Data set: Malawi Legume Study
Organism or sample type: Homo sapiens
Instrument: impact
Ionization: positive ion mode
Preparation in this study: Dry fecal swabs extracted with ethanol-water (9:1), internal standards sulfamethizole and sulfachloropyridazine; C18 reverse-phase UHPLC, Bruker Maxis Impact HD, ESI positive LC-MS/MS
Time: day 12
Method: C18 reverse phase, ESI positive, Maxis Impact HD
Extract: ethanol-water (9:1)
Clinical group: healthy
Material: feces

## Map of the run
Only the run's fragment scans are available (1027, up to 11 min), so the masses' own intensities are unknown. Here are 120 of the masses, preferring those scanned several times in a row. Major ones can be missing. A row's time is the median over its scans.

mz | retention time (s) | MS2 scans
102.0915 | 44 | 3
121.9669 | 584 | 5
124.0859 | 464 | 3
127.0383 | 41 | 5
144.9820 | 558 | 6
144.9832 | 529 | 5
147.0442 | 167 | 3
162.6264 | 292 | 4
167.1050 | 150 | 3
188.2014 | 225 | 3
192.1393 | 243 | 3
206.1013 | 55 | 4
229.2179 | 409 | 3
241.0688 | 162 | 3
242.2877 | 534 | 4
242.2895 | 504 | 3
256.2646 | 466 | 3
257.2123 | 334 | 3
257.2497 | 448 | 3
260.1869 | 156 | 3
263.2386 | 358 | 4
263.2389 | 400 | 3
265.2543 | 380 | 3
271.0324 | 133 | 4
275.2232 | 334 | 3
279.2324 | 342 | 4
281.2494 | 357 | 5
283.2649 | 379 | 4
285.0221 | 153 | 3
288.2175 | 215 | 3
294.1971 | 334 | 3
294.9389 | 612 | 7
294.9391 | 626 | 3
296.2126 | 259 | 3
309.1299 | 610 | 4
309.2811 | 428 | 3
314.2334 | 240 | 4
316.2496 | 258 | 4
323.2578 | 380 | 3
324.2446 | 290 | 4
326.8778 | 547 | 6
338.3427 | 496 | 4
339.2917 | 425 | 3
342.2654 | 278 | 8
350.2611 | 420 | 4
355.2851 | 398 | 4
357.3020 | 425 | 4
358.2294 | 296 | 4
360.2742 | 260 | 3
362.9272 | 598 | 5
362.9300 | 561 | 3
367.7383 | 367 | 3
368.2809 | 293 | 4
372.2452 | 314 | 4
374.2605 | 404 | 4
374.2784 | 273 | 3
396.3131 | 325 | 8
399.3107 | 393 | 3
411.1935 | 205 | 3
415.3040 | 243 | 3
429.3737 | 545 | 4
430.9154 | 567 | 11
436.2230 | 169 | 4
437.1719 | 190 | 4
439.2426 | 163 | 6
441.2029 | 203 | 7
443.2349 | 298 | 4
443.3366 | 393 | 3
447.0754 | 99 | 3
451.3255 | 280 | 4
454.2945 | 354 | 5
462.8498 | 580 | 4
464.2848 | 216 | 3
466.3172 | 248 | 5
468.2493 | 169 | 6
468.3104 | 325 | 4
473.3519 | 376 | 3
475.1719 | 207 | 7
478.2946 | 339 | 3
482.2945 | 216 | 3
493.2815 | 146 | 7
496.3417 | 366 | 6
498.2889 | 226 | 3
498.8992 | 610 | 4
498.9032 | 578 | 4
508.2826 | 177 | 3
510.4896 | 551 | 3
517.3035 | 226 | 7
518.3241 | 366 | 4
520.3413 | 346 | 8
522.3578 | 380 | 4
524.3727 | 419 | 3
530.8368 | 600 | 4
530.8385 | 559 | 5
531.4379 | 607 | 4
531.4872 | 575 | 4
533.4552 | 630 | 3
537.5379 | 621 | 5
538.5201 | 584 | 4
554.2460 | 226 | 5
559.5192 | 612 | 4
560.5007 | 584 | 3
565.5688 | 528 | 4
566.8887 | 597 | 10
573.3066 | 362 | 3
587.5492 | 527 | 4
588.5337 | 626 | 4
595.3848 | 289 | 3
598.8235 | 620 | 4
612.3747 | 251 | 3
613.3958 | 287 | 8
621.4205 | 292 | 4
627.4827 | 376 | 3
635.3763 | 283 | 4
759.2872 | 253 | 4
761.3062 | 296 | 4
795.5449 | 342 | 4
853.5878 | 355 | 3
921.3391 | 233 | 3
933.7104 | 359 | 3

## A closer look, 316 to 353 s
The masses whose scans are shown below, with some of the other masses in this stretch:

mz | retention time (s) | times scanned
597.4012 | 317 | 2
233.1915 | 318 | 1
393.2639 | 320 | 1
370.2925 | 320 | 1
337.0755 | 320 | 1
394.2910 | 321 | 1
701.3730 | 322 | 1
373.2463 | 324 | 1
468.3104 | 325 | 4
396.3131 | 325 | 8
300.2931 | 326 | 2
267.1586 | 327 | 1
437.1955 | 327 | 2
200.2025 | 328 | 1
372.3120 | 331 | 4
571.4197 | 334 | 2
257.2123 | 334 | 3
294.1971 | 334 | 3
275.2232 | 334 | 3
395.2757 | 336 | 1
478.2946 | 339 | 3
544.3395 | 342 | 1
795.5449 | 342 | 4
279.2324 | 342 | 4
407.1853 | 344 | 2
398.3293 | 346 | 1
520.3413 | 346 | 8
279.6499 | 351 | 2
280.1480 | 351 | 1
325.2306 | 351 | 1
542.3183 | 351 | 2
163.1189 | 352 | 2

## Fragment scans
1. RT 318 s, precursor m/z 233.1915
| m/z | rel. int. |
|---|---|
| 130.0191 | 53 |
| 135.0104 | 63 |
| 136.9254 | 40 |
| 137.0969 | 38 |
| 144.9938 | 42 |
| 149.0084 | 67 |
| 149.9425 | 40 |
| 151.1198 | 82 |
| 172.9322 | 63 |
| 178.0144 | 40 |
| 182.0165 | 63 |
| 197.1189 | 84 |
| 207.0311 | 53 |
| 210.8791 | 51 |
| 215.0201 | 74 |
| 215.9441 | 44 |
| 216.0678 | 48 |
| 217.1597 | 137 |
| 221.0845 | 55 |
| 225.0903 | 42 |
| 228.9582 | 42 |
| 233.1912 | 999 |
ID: Best ion formula, uncertain: C16H25O+. This scan alone may not settle the call.

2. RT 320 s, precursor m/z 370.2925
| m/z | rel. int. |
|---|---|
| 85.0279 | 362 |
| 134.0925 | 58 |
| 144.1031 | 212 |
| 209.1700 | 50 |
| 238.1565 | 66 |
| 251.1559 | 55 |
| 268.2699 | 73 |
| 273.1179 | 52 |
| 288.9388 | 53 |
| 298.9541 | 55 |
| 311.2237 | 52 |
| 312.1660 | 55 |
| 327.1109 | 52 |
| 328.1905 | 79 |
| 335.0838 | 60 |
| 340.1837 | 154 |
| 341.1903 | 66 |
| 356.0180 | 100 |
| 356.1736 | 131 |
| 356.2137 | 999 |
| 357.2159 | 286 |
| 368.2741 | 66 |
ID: Best ion formula, uncertain: C21H40NO4+. This scan alone may not settle the call.

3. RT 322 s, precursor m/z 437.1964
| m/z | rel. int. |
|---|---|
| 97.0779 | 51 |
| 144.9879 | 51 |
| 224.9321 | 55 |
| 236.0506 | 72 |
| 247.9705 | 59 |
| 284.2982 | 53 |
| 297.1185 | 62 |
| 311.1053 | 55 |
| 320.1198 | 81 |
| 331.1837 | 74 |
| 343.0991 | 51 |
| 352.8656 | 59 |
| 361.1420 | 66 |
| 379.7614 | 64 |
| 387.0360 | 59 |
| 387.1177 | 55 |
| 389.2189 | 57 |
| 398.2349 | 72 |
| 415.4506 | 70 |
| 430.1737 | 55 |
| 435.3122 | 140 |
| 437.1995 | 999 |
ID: Best ion formula, uncertain: C24H30NaO6+. This scan alone may not settle the call.

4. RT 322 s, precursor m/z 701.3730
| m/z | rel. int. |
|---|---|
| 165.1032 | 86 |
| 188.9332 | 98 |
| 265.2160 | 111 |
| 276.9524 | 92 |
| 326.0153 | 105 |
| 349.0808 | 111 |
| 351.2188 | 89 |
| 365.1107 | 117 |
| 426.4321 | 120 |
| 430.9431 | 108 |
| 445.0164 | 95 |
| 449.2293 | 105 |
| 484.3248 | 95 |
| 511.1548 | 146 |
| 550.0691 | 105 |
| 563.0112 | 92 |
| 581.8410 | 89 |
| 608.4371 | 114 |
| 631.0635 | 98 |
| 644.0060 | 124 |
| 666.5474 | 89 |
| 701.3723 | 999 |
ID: Best ion formula, uncertain: C33H58NaO14+. This scan alone may not settle the call.

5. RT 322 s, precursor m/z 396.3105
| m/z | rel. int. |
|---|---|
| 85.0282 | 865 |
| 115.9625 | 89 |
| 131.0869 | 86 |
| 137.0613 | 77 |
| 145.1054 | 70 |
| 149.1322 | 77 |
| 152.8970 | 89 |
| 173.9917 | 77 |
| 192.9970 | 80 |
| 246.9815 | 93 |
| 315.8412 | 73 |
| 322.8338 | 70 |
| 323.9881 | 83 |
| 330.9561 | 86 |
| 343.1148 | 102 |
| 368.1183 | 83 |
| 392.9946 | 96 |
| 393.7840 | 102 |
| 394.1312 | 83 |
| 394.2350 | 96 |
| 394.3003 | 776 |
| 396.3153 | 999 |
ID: Best ion formula, uncertain: C23H42NO4+. This scan alone may not settle the call.

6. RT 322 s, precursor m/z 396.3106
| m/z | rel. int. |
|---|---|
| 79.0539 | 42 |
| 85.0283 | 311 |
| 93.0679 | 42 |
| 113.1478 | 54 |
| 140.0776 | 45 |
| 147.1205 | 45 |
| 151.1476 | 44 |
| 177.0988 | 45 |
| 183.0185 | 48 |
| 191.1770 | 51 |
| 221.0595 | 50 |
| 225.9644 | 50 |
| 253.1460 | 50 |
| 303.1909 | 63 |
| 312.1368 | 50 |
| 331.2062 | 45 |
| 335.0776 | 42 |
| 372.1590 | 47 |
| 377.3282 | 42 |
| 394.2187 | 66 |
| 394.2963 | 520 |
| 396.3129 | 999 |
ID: Ion formula C23H42NO4+; adduct and structure open. This scan alone may not settle the call.

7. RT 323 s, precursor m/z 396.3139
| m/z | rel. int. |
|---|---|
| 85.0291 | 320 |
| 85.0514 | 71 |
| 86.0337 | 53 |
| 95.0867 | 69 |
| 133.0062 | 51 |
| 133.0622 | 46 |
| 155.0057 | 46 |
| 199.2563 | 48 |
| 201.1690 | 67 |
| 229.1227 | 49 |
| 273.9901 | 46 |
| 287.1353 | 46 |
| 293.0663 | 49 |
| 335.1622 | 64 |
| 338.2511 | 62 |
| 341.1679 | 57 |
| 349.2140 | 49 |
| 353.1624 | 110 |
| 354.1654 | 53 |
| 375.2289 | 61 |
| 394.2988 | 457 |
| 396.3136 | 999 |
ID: Best ion formula, uncertain: C23H42NO4+.

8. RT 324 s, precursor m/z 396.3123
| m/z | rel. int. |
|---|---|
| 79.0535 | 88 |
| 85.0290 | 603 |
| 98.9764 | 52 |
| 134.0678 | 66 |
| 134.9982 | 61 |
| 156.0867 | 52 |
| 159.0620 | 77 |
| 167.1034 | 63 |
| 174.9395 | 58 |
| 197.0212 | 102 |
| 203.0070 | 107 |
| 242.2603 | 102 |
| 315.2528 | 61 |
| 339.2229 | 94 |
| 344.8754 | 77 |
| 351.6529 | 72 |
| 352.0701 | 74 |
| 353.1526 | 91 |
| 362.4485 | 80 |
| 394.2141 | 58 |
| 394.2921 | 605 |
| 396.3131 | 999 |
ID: Ion formula C23H42NO4+; adduct and structure open. This scan alone may not settle the call.

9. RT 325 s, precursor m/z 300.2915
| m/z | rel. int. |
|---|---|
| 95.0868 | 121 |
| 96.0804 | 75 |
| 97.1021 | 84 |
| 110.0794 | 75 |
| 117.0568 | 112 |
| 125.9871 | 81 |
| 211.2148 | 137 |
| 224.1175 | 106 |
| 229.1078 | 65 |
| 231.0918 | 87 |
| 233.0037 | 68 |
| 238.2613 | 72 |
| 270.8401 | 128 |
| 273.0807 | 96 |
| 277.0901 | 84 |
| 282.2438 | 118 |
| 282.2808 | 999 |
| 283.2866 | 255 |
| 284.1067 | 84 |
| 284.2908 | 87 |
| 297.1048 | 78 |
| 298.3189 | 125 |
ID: Ion C18H38NO2+, likely [M+H]+ of C18H37NO2; structure open.
Peaks:
282.2808 C18H36NO+ (H2O lost)
97.1021 C7H13+
96.0804 C6H10N+
95.0868 C7H11+

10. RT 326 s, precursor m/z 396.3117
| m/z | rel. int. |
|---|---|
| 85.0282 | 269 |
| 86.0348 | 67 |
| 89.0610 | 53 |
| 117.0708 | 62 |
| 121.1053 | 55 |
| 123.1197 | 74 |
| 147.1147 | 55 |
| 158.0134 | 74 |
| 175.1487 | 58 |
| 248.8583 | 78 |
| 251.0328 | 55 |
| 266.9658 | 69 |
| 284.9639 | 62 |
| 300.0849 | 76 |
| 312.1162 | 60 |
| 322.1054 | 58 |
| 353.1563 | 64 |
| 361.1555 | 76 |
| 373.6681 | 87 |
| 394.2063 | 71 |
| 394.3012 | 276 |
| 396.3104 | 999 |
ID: Best ion formula, uncertain: C23H42NO4+. This scan alone may not settle the call.

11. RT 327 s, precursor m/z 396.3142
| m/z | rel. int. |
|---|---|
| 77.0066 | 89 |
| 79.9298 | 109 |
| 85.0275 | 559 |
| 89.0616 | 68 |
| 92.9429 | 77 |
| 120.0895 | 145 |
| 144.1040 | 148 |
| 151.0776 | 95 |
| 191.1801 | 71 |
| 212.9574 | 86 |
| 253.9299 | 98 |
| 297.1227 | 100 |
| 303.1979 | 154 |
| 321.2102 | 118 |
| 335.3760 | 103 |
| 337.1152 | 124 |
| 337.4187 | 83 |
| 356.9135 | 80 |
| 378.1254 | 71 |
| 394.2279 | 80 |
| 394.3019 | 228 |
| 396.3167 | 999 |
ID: Best ion formula, uncertain: C23H42NO4+. This scan alone may not settle the call.

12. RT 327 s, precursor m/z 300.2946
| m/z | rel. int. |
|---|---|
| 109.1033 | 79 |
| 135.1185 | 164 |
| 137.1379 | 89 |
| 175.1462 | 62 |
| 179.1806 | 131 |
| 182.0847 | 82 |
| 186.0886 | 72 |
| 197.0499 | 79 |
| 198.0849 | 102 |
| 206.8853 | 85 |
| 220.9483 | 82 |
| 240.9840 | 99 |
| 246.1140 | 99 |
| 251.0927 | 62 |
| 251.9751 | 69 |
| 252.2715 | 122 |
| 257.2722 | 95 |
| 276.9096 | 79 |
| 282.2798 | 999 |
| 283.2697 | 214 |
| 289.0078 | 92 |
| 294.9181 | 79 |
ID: Ion C18H38NO2+, likely [M+H]+ of C18H37NO2; structure open. This scan alone may not settle the call.
Peaks:
282.2798 C18H36NO+ (H2O lost)
252.2715 C17H34N+ (CH4O2 lost)
135.1185 C10H15+
109.1033 C8H13+

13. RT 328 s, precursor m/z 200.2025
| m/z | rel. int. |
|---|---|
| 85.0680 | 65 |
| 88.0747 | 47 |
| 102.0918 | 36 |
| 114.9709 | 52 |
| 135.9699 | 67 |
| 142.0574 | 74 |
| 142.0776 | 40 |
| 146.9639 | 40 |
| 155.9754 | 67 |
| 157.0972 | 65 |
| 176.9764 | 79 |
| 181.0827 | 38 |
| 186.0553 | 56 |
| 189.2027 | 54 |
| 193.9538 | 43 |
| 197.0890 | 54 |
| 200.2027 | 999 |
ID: Best ion formula, uncertain: C12H26NO+. This scan alone may not settle the call.

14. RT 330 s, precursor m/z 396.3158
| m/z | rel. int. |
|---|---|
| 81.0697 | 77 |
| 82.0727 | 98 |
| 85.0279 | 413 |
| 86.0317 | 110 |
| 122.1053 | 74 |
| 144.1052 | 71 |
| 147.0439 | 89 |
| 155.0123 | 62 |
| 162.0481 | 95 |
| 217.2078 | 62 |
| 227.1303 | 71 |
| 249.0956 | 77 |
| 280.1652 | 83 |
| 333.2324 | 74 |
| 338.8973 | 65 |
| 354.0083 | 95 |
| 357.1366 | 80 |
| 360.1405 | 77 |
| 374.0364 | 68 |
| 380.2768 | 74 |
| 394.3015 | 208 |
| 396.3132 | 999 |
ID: Best ion formula, uncertain: C23H42NO4+. This scan alone may not settle the call.

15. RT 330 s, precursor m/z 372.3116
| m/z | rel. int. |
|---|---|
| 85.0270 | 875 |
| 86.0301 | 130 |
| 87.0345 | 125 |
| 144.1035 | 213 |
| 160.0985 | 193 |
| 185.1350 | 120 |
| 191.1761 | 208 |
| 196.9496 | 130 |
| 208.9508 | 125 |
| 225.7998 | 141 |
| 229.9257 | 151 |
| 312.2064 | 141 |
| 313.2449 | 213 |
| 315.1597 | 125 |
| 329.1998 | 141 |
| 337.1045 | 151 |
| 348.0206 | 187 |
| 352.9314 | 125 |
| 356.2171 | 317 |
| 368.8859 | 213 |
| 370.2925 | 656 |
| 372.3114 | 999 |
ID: Best ion formula, uncertain: C21H42NO4+.

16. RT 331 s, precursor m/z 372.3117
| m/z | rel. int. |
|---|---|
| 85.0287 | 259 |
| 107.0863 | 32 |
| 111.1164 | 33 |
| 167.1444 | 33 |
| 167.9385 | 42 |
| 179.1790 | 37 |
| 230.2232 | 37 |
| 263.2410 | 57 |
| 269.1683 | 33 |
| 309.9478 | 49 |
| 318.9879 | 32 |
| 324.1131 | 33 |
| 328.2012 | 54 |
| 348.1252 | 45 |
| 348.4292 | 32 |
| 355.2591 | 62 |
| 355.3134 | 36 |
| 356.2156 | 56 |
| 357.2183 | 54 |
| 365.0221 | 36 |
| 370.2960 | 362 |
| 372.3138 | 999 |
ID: Best ion formula, uncertain: C21H42NO4+.

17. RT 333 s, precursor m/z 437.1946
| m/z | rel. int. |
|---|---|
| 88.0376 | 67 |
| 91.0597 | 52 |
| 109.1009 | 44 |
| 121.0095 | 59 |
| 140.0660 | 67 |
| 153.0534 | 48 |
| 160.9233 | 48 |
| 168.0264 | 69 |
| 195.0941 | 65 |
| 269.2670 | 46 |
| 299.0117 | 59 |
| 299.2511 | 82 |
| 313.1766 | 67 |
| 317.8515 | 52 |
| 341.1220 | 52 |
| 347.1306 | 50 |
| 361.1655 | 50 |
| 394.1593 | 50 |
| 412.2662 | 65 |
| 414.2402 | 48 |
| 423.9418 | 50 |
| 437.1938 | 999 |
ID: Best ion formula, uncertain: C24H30NaO6+. This scan alone may not settle the call.

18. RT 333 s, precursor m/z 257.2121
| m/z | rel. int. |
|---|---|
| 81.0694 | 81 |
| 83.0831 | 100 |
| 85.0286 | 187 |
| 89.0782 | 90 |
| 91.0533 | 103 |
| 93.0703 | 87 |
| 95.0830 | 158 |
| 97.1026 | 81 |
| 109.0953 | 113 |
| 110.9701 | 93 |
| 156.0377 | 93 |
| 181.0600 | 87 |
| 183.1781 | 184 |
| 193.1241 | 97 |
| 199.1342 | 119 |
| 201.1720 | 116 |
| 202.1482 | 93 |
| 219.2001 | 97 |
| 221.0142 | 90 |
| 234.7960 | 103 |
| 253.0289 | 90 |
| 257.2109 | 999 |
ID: Best ion formula, uncertain: C15H29O3+. This scan alone may not settle the call.

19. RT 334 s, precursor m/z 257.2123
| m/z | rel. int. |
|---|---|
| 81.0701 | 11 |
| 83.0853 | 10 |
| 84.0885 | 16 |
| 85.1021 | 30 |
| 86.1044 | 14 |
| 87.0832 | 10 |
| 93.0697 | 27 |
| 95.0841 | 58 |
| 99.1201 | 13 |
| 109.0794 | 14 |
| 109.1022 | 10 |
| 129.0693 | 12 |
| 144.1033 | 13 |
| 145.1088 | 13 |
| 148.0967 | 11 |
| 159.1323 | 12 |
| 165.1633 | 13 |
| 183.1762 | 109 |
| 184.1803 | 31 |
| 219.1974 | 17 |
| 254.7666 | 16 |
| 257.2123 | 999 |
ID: Ion C15H29O3+, likely [M+H]+ of C15H28O3; structure open.
Peaks:
257.2123 C15H29O3+ precursor
219.1974 C12H27O3+ (C3H2 lost)
183.1762 C12H23O+ (C3H6O2 lost)
165.1633 C12H21+ (C3H8O3 lost)
109.1022 C8H13+
95.0841 C7H11+
93.0697 C7H9+
85.1021 C6H13+
83.0853 C6H11+
81.0701 C6H9+

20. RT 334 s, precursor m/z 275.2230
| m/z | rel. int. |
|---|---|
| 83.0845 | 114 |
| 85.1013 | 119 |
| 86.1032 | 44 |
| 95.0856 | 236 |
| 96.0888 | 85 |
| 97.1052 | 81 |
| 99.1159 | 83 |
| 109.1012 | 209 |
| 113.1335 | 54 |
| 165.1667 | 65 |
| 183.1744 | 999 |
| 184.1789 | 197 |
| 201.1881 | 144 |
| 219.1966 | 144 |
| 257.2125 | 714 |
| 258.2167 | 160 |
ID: Likely the lipid MG 12:0 (C15H30O4, [M+H]+).
Peaks:
257.2125 C15H29O3+ (H2O lost)
219.1966 C12H27O3+ (C3H4O lost)
183.1744 C12H23O+ (C3H8O3 lost)
113.1335 C8H17+
109.1012 C8H13+
99.1159 C7H15+
95.0856 C7H11+
85.1013 C6H13+
83.0845 C6H11+

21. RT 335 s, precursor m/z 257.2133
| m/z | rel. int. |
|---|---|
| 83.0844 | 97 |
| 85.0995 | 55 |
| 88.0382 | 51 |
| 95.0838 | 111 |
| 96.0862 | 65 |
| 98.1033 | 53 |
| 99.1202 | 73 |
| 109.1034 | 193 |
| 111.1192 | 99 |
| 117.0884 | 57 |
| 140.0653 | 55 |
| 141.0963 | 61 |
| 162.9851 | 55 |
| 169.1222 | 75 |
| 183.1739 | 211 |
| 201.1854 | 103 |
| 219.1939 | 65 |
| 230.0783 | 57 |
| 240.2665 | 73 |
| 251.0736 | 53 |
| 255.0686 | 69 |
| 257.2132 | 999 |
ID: Appears at about the same time as scan 20, and together they fit one molecule, C15H30O4, as [M+H]+ there and [M+H-H2O]+ here. That would make the ion C15H29O3+.

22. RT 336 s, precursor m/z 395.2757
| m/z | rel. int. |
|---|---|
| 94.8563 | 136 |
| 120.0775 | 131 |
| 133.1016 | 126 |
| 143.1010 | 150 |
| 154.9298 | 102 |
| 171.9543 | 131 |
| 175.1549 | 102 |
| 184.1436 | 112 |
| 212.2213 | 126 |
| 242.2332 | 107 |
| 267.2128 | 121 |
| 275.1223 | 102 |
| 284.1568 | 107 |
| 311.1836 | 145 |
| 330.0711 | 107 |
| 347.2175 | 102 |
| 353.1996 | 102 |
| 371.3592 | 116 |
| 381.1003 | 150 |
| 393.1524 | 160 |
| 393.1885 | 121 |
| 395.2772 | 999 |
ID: Best ion formula, uncertain: C21H40NaO5+. This ion alone may not settle the call.

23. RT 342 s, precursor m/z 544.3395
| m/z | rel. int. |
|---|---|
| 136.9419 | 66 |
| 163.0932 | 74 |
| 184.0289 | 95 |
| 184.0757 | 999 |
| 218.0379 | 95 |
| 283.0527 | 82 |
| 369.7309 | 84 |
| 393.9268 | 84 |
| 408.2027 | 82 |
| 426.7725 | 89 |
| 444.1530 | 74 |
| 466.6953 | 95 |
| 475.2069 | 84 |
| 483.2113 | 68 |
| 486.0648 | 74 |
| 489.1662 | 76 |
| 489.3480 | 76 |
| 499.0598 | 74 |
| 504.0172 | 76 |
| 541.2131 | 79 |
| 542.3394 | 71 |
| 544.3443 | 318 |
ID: Tentatively the lipid LPC 20:4 (C28H50NO7P, [M+H]+). This scan alone may not settle the call.

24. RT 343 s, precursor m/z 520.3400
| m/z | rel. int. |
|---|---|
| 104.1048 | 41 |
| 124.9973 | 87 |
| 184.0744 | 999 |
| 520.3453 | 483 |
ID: Tentatively the lipid LPC 18:2 (C26H50NO7P, [M+H]+).

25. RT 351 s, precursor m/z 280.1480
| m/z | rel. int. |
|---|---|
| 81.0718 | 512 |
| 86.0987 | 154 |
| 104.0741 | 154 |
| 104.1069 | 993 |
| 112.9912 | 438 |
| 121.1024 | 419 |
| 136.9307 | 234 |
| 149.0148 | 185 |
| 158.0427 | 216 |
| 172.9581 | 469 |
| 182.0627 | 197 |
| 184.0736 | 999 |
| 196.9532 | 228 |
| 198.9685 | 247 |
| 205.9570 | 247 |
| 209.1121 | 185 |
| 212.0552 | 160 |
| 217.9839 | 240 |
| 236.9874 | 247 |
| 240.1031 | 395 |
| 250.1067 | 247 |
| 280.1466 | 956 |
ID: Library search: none. No confident formula. By mass alone: 121.1024 C9H13+, 104.1069 C5H14NO+, 81.0718 C6H9+. Commonly read as 104.1069 (choline), though other structures fit.

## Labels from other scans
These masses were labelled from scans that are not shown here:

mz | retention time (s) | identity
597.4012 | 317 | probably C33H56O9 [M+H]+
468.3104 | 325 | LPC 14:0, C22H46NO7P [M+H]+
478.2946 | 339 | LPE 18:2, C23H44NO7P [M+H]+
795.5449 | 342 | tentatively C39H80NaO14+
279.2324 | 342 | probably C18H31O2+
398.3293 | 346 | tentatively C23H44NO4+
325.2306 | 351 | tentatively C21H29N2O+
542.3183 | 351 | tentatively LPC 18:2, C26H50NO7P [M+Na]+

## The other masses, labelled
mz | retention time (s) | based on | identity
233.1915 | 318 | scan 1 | tentatively C16H25O+
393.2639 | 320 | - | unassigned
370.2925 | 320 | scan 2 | tentatively C21H40NO4+
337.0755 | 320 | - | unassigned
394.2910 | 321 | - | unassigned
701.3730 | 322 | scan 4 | tentatively C33H58NaO14+
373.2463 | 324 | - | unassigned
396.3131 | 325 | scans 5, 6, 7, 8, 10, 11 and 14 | tentatively C23H42NO4+
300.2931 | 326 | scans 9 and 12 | probably C18H37NO2 [M+H]+
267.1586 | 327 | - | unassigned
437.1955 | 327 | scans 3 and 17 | tentatively C24H30NaO6+
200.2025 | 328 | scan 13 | tentatively C12H26NO+
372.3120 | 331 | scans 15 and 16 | tentatively C21H42NO4+
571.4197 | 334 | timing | probably [2M+Na]+ of the molecule that gives 275.2232 (likely MG 12:0)
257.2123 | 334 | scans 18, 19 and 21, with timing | probably [M+H-H2O]+ of the molecule that gives 275.2232 (likely MG 12:0)
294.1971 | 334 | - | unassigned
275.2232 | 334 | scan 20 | likely MG 12:0, C15H30O4 [M+H]+
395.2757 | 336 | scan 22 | tentatively C21H40NaO5+
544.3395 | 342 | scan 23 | tentatively LPC 20:4, C28H50NO7P [M+H]+
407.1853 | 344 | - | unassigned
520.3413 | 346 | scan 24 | tentatively LPC 18:2, C26H50NO7P [M+H]+
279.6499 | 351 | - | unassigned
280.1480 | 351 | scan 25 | unassigned
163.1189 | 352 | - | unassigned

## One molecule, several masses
- At 334 s, 3 masses probably come from one molecule, likely MG 12:0 (C15H30O4): 275.2232 [M+H]+, 257.2123 [M+H-H2O]+ and 571.4197 [2M+Na]+.